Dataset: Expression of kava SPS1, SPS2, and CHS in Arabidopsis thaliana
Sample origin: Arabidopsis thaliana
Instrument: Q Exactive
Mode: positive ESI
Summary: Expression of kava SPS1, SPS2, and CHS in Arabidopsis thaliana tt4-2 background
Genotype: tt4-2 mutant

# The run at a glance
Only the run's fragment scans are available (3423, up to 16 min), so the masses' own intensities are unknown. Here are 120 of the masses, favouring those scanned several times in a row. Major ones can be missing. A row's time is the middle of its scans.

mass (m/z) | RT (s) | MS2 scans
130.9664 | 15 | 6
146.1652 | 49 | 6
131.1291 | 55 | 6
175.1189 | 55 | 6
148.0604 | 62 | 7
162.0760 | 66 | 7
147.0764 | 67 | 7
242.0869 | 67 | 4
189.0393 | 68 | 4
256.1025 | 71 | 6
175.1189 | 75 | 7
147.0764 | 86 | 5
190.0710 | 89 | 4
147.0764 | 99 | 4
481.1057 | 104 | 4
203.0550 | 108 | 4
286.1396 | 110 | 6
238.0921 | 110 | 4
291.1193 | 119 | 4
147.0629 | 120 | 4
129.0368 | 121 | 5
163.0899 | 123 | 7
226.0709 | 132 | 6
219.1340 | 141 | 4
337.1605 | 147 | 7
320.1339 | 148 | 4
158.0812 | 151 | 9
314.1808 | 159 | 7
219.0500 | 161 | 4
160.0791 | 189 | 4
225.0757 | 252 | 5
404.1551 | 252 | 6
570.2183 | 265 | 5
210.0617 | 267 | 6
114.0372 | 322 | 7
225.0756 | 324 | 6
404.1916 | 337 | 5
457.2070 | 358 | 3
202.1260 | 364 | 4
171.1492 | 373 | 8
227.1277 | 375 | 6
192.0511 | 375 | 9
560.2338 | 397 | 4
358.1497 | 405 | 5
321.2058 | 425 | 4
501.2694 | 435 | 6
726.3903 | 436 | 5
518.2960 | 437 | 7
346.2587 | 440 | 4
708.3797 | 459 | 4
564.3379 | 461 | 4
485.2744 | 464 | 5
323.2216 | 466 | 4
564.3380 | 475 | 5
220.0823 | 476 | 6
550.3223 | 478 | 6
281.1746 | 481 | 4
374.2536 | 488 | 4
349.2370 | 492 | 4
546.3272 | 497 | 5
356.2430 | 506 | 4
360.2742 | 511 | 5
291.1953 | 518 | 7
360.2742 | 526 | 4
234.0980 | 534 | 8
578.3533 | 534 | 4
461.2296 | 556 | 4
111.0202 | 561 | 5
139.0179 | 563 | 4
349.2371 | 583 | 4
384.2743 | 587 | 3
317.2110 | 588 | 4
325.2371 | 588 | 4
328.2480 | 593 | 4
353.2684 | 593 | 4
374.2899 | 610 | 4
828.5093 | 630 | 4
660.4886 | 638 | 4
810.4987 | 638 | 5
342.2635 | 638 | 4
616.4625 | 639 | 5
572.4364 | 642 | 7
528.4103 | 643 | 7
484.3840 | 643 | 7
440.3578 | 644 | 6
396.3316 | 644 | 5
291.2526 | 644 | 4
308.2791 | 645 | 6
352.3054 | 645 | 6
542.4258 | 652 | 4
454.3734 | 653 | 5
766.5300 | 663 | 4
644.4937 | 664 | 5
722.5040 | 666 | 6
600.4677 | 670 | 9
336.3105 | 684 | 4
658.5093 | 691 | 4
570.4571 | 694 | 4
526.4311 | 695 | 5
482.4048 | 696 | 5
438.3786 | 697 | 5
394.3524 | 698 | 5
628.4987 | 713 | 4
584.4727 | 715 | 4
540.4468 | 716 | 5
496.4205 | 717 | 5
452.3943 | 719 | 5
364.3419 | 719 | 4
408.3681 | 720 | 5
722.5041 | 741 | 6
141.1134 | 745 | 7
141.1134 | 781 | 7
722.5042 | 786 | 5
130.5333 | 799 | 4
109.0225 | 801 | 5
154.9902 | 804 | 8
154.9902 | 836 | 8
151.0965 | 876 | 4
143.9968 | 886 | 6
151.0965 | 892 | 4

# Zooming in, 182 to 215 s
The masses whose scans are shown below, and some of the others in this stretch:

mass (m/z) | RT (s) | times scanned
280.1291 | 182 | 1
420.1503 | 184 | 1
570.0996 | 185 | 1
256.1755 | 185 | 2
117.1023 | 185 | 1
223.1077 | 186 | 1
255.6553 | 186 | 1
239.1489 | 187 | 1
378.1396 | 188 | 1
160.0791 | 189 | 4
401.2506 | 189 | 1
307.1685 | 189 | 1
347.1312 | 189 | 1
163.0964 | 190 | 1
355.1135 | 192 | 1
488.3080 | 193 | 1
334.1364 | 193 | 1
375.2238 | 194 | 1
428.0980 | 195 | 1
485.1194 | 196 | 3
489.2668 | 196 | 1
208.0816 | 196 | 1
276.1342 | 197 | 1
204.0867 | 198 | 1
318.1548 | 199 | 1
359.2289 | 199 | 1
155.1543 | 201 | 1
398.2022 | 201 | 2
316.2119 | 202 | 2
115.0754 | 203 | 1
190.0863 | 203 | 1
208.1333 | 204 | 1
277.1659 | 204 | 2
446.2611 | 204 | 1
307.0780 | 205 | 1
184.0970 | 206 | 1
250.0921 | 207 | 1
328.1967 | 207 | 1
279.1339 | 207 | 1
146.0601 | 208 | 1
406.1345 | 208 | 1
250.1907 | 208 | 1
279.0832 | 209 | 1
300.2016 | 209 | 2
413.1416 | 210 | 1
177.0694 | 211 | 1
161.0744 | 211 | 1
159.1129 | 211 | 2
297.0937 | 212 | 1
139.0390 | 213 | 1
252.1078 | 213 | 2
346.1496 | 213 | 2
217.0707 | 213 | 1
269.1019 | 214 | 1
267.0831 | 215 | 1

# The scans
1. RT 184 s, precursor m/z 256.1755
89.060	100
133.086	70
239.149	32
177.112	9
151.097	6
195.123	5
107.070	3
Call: [M+NH4]+ of C10H22O6: pentaethylene glycol, OCCOCCOCCOCCOCCO. Likely class: Organooxygen compounds.
Possible structures for C10H22O6 [M+NH4]+ (probability):
  pentaethylene glycol, OCCOCCOCCOCCOCCO (0.91)
  other (0.09)

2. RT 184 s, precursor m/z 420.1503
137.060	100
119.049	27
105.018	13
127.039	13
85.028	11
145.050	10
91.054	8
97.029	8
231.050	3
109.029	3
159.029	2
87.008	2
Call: Likely formula C17H22O11 ([M+NH4]+, ion C17H26NO11+).

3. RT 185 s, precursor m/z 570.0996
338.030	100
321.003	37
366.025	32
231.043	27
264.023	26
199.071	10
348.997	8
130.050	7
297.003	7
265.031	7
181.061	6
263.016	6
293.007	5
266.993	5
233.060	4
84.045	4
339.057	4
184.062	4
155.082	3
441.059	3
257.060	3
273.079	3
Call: Small ions: 130.050 C5H8NO3+.

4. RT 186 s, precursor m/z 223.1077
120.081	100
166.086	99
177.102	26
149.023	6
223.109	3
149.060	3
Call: Glycyl-phenylalanine, NCC(=O)NC(Cc1ccccc1)C(=O)O or a close isomer (C11H14N2O3, [M+H]+).

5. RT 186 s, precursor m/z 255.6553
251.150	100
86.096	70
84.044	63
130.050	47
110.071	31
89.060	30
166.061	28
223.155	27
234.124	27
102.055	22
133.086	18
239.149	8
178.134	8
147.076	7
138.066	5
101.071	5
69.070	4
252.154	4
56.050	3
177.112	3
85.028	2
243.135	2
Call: No confident match or formula.

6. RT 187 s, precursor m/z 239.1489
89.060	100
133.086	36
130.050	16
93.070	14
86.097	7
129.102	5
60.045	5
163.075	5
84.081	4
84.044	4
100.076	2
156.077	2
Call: Appears at about the same time as scan 1, and the two masses fit one molecule, C10H22O6, as [M+NH4]+ there and [M+H]+ here. Tentatively pentaethylene glycol, OCCOCCOCCOCCOCCO or a related isomer (C10H22O6, [M+H]+). Likely class: Organooxygen compounds.
Possible structures for C10H22O6 [M+H]+ (probability):
  pentaethylene glycol, OCCOCCOCCOCCOCCO (0.46)
  2-[2-[1-[2-(2-hydroxyethoxy)ethoxy]ethoxy]ethoxy]ethanol, CC(OCCOCCO)OCCOCCO (0.03)
  other (0.51)

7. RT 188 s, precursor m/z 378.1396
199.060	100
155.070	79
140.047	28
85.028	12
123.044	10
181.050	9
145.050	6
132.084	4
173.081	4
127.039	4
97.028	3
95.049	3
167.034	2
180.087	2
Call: Glucosyringic acid, COc1cc(C(=O)O)cc(OC)c1OC1OC(CO)C(O)C(O)C1O or a close isomer (C15H20O10, [M+NH4]+). Likely class: Tannins.
Possible structures for C15H20O10 [M+NH4]+ (probability):
  Glucosyringic acid, COc1cc(C(=O)O)cc(OC)c1OC1OC(CO)C(O)C(O)C1O (0.40)
  Benzoic acid + 1O, 2MeO, O-Hex, COc1cc(C(=O)OC2OC(CO)C(O)C(O)C2O)cc(OC)c1O (0.12)
  other (0.48)

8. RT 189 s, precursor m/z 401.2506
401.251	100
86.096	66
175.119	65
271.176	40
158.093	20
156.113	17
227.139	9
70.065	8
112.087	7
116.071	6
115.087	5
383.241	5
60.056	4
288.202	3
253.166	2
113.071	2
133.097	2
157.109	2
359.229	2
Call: Likely formula C17H32N6O5 ([M+H]+, ion C17H33N6O5+). Likely class: Polypeptides.

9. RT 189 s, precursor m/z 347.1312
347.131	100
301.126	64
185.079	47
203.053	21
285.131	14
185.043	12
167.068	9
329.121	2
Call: Likely formula C13H24O9 ([M+Na]+, ion C13H24NaO9+).
Possible structures for C13H24O9 [M+Na]+ (probability):
  O=C(O)C(O)CCCCCOC1OC(CO)C(O)C(O)C1O (in silico) (0.11)
  other (0.89)

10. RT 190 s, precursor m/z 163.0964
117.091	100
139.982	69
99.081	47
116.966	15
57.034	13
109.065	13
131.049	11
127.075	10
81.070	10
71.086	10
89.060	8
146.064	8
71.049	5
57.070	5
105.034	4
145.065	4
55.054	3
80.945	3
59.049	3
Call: Likely formula C7H14O4 ([M+H]+, ion C7H15O4+).
Possible structures for C7H14O4 [M+H]+ (probability):
  Trachelanthic acid, CC(C)C(O)(C(=O)O)C(C)O (0.21)
  other (0.79)

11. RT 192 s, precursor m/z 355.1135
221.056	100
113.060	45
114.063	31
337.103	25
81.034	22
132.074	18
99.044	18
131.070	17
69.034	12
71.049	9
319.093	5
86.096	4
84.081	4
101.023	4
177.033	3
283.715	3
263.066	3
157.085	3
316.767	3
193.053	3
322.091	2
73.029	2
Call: Precursor loses H2O to 337.103. Likely formula C15H18N2O8 ([M+H]+, ion C15H19N2O8+).

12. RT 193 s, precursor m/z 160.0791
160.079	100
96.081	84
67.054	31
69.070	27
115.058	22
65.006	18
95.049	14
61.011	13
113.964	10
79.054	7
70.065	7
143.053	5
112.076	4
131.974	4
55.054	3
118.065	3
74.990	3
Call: Ion formula C7H14NOS+; adduct and structure open.

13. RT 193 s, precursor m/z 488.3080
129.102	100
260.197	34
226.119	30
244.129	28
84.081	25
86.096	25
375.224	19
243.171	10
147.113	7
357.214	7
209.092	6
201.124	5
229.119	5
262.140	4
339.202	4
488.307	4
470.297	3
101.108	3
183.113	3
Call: Likely formula C22H41N5O7 ([M+H]+, ion C22H42N5O7+).

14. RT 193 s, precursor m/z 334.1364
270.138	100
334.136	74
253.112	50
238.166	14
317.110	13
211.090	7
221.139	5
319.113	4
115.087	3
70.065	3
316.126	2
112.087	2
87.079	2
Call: Precursor loses NH3 to 317.110.

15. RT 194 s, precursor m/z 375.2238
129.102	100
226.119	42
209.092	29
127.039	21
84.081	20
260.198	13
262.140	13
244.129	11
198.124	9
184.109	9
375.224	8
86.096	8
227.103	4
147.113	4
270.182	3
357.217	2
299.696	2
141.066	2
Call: Ion formula C16H31N4O6+; adduct and structure open. Likely class: Polypeptides. May be an in-source fragment.

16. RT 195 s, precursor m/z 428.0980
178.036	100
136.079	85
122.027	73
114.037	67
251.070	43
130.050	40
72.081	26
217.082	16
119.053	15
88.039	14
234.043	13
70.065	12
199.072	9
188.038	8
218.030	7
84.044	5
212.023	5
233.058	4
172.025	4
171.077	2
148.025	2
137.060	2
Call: Likely formula C14H25N3O6S3 ([M+H]+, ion C14H26N3O6S3+). Likely class: Carboxylic acids and derivatives.

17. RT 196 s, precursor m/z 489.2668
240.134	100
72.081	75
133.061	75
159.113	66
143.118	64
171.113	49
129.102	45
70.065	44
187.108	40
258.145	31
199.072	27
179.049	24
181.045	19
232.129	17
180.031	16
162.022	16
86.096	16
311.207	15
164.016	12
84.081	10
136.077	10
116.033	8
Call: Likely formula C20H36N6O8 ([M+H]+, ion C20H37N6O8+). Likely class: Carboxylic acids and derivatives.

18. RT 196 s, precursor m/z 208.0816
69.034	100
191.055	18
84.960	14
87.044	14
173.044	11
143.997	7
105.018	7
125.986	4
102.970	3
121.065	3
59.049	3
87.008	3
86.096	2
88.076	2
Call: Ion formula C7H14NO6+; adduct and structure open.

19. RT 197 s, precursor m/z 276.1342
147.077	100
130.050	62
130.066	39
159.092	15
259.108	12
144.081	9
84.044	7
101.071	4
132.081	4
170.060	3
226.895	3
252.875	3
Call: Likely formula C14H17N3O3 ([M+H]+, ion C14H18N3O3+). Likely class: Carboxylic acids and derivatives.
Possible structures for C14H17N3O3 [M+H]+ (probability):
  NC(=O)CCC(NCc1c[nH]c2ccccc12)C(=O)O (0.25)
  other (0.75)

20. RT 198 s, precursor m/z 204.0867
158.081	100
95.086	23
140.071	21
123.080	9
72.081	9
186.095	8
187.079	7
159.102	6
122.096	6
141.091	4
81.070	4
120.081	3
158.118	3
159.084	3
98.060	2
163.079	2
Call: Ion formula C8H14NO5+; adduct and structure open. Likely class: Carboxylic acids and derivatives.

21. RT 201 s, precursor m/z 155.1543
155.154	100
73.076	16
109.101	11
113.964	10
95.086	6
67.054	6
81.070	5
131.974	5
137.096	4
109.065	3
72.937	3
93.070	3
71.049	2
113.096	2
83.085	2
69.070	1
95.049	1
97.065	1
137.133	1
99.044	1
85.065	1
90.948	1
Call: Likely formula C9H18N2 ([M+H]+, ion C9H19N2+).
Possible structures for C9H18N2 [M+H]+ (probability):
  N'-cyclohexyl-N,N-dimethylmethanimidamide, CN(C)C=NC1CCCCC1 (0.37)
  other (0.63)

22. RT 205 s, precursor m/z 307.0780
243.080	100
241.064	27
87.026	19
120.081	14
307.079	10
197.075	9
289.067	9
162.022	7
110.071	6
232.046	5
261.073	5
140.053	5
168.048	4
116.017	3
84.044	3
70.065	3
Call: Ion formula probably C11H19N2O4S2+.

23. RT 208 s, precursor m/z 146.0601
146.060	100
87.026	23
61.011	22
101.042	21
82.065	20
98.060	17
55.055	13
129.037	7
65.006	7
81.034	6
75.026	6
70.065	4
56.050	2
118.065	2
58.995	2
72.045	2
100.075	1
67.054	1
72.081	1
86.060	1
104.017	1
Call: Ion formula probably C9H8NO+.

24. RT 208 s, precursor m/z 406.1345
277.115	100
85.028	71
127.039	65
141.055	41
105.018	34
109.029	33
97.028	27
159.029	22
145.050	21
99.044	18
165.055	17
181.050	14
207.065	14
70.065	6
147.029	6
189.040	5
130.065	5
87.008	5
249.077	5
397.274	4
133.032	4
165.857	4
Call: Likely formula C16H20O11 ([M+NH4]+, ion C16H24NO11+). Likely class: Organooxygen compounds.
Possible structures for C16H20O11 [M+NH4]+ (probability):
  COc1cc(OC2OC(COC(=O)CC(=O)O)C(O)C(O)C2O)ccc1O (in silico) (0.13)
  other (0.87)

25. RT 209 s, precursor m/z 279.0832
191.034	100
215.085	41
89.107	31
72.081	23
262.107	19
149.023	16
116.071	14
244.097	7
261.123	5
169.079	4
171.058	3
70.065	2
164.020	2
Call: Ion formula probably C10H19N2O3S2+. Another ion of the same compound would help confirm this.

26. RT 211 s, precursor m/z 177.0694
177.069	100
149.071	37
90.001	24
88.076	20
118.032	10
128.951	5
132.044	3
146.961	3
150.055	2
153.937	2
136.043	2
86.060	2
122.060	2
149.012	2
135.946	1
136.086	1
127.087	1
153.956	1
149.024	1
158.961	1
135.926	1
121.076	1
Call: Small ions: 88.076 C4H10NO+, 86.060 C4H8NO+.

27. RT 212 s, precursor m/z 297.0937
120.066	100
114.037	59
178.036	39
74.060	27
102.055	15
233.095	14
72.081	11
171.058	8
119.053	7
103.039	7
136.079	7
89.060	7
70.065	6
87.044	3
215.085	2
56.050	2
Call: Likely formula C10H20N2O4S2 ([M+H]+, ion C10H21N2O4S2+). Likely class: Carboxylic acids and derivatives.

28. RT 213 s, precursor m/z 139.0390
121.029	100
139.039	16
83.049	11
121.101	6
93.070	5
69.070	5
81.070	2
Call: Precursor loses H2O to 121.029. Likely formula C7H6O3 ([M+H]+, ion C7H7O3+).
Possible structures for C7H6O3 [M+H]+ (probability):
  3-(furan-2-yl)prop-2-enoic acid, O=C(O)C=Cc1ccco1 (0.12)
  5-(2-oxopropylidene)furan-2-one, CC(=O)C=C1C=CC(=O)O1 (0.05)
  other (0.83)

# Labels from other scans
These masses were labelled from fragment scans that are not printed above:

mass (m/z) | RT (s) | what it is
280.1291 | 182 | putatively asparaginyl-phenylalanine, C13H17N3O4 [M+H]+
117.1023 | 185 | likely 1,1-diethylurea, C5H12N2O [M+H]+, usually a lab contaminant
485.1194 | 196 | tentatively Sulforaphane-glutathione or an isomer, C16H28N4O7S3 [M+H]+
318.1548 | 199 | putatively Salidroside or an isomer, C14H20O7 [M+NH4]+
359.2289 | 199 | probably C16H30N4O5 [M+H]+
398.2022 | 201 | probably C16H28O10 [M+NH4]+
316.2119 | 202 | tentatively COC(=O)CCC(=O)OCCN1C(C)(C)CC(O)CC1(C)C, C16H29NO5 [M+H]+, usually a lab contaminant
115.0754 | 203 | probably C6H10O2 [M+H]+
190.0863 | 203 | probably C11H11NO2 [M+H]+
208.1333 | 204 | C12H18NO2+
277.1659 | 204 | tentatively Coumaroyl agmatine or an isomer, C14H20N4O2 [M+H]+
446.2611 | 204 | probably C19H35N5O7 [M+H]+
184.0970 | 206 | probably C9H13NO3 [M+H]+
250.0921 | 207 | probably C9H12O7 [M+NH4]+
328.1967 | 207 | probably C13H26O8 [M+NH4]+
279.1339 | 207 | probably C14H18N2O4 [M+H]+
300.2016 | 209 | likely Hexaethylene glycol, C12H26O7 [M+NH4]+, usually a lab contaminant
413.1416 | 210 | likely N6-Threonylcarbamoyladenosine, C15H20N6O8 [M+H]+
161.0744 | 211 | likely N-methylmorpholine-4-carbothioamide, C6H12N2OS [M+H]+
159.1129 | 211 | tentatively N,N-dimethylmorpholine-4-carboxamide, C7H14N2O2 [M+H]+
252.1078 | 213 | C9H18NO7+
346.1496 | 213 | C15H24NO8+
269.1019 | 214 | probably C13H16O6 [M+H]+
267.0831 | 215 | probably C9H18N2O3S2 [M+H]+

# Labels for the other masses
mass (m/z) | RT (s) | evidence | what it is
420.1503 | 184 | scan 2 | probably C17H22O11 [M+NH4]+
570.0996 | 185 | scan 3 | unknown
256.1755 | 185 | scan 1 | pentaethylene glycol, C10H22O6 [M+NH4]+, usually a lab contaminant
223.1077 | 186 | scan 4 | Glycyl-phenylalanine or an isomer, C11H14N2O3 [M+H]+
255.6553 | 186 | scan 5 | unknown
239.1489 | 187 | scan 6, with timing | probably [M+H]+ of the molecule that gives 256.1755 (pentaethylene glycol), usually a lab contaminant
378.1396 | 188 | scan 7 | Glucosyringic acid or an isomer, C15H20O10 [M+NH4]+
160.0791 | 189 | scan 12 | C7H14NOS+
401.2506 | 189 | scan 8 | probably C17H32N6O5 [M+H]+
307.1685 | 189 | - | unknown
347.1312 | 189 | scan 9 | probably C13H24O9 [M+Na]+
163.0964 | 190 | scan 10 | probably C7H14O4 [M+H]+
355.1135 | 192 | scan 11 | probably C15H18N2O8 [M+H]+
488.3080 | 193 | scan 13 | probably C22H41N5O7 [M+H]+
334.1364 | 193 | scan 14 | unknown
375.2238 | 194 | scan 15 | C16H31N4O6+
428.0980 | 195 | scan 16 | probably C14H25N3O6S3 [M+H]+
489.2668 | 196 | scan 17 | probably C20H36N6O8 [M+H]+
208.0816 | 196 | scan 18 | C7H14NO6+
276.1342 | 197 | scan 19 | probably C14H17N3O3 [M+H]+
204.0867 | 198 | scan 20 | C8H14NO5+
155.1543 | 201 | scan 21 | probably C9H18N2 [M+H]+
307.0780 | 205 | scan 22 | tentatively C11H19N2O4S2+
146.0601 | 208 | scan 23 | tentatively C9H8NO+
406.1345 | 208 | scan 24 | probably C16H20O11 [M+NH4]+
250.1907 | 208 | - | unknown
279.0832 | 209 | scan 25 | tentatively C10H19N2O3S2+
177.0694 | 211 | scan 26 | unknown
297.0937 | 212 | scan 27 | probably C10H20N2O4S2 [M+H]+
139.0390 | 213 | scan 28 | probably C7H6O3 [M+H]+
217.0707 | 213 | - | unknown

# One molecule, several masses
- At 185 s, 2 masses probably come from one molecule, pentaethylene glycol (C10H22O6), usually a lab contaminant: 256.1755 [M+NH4]+ and 239.1489 [M+H]+.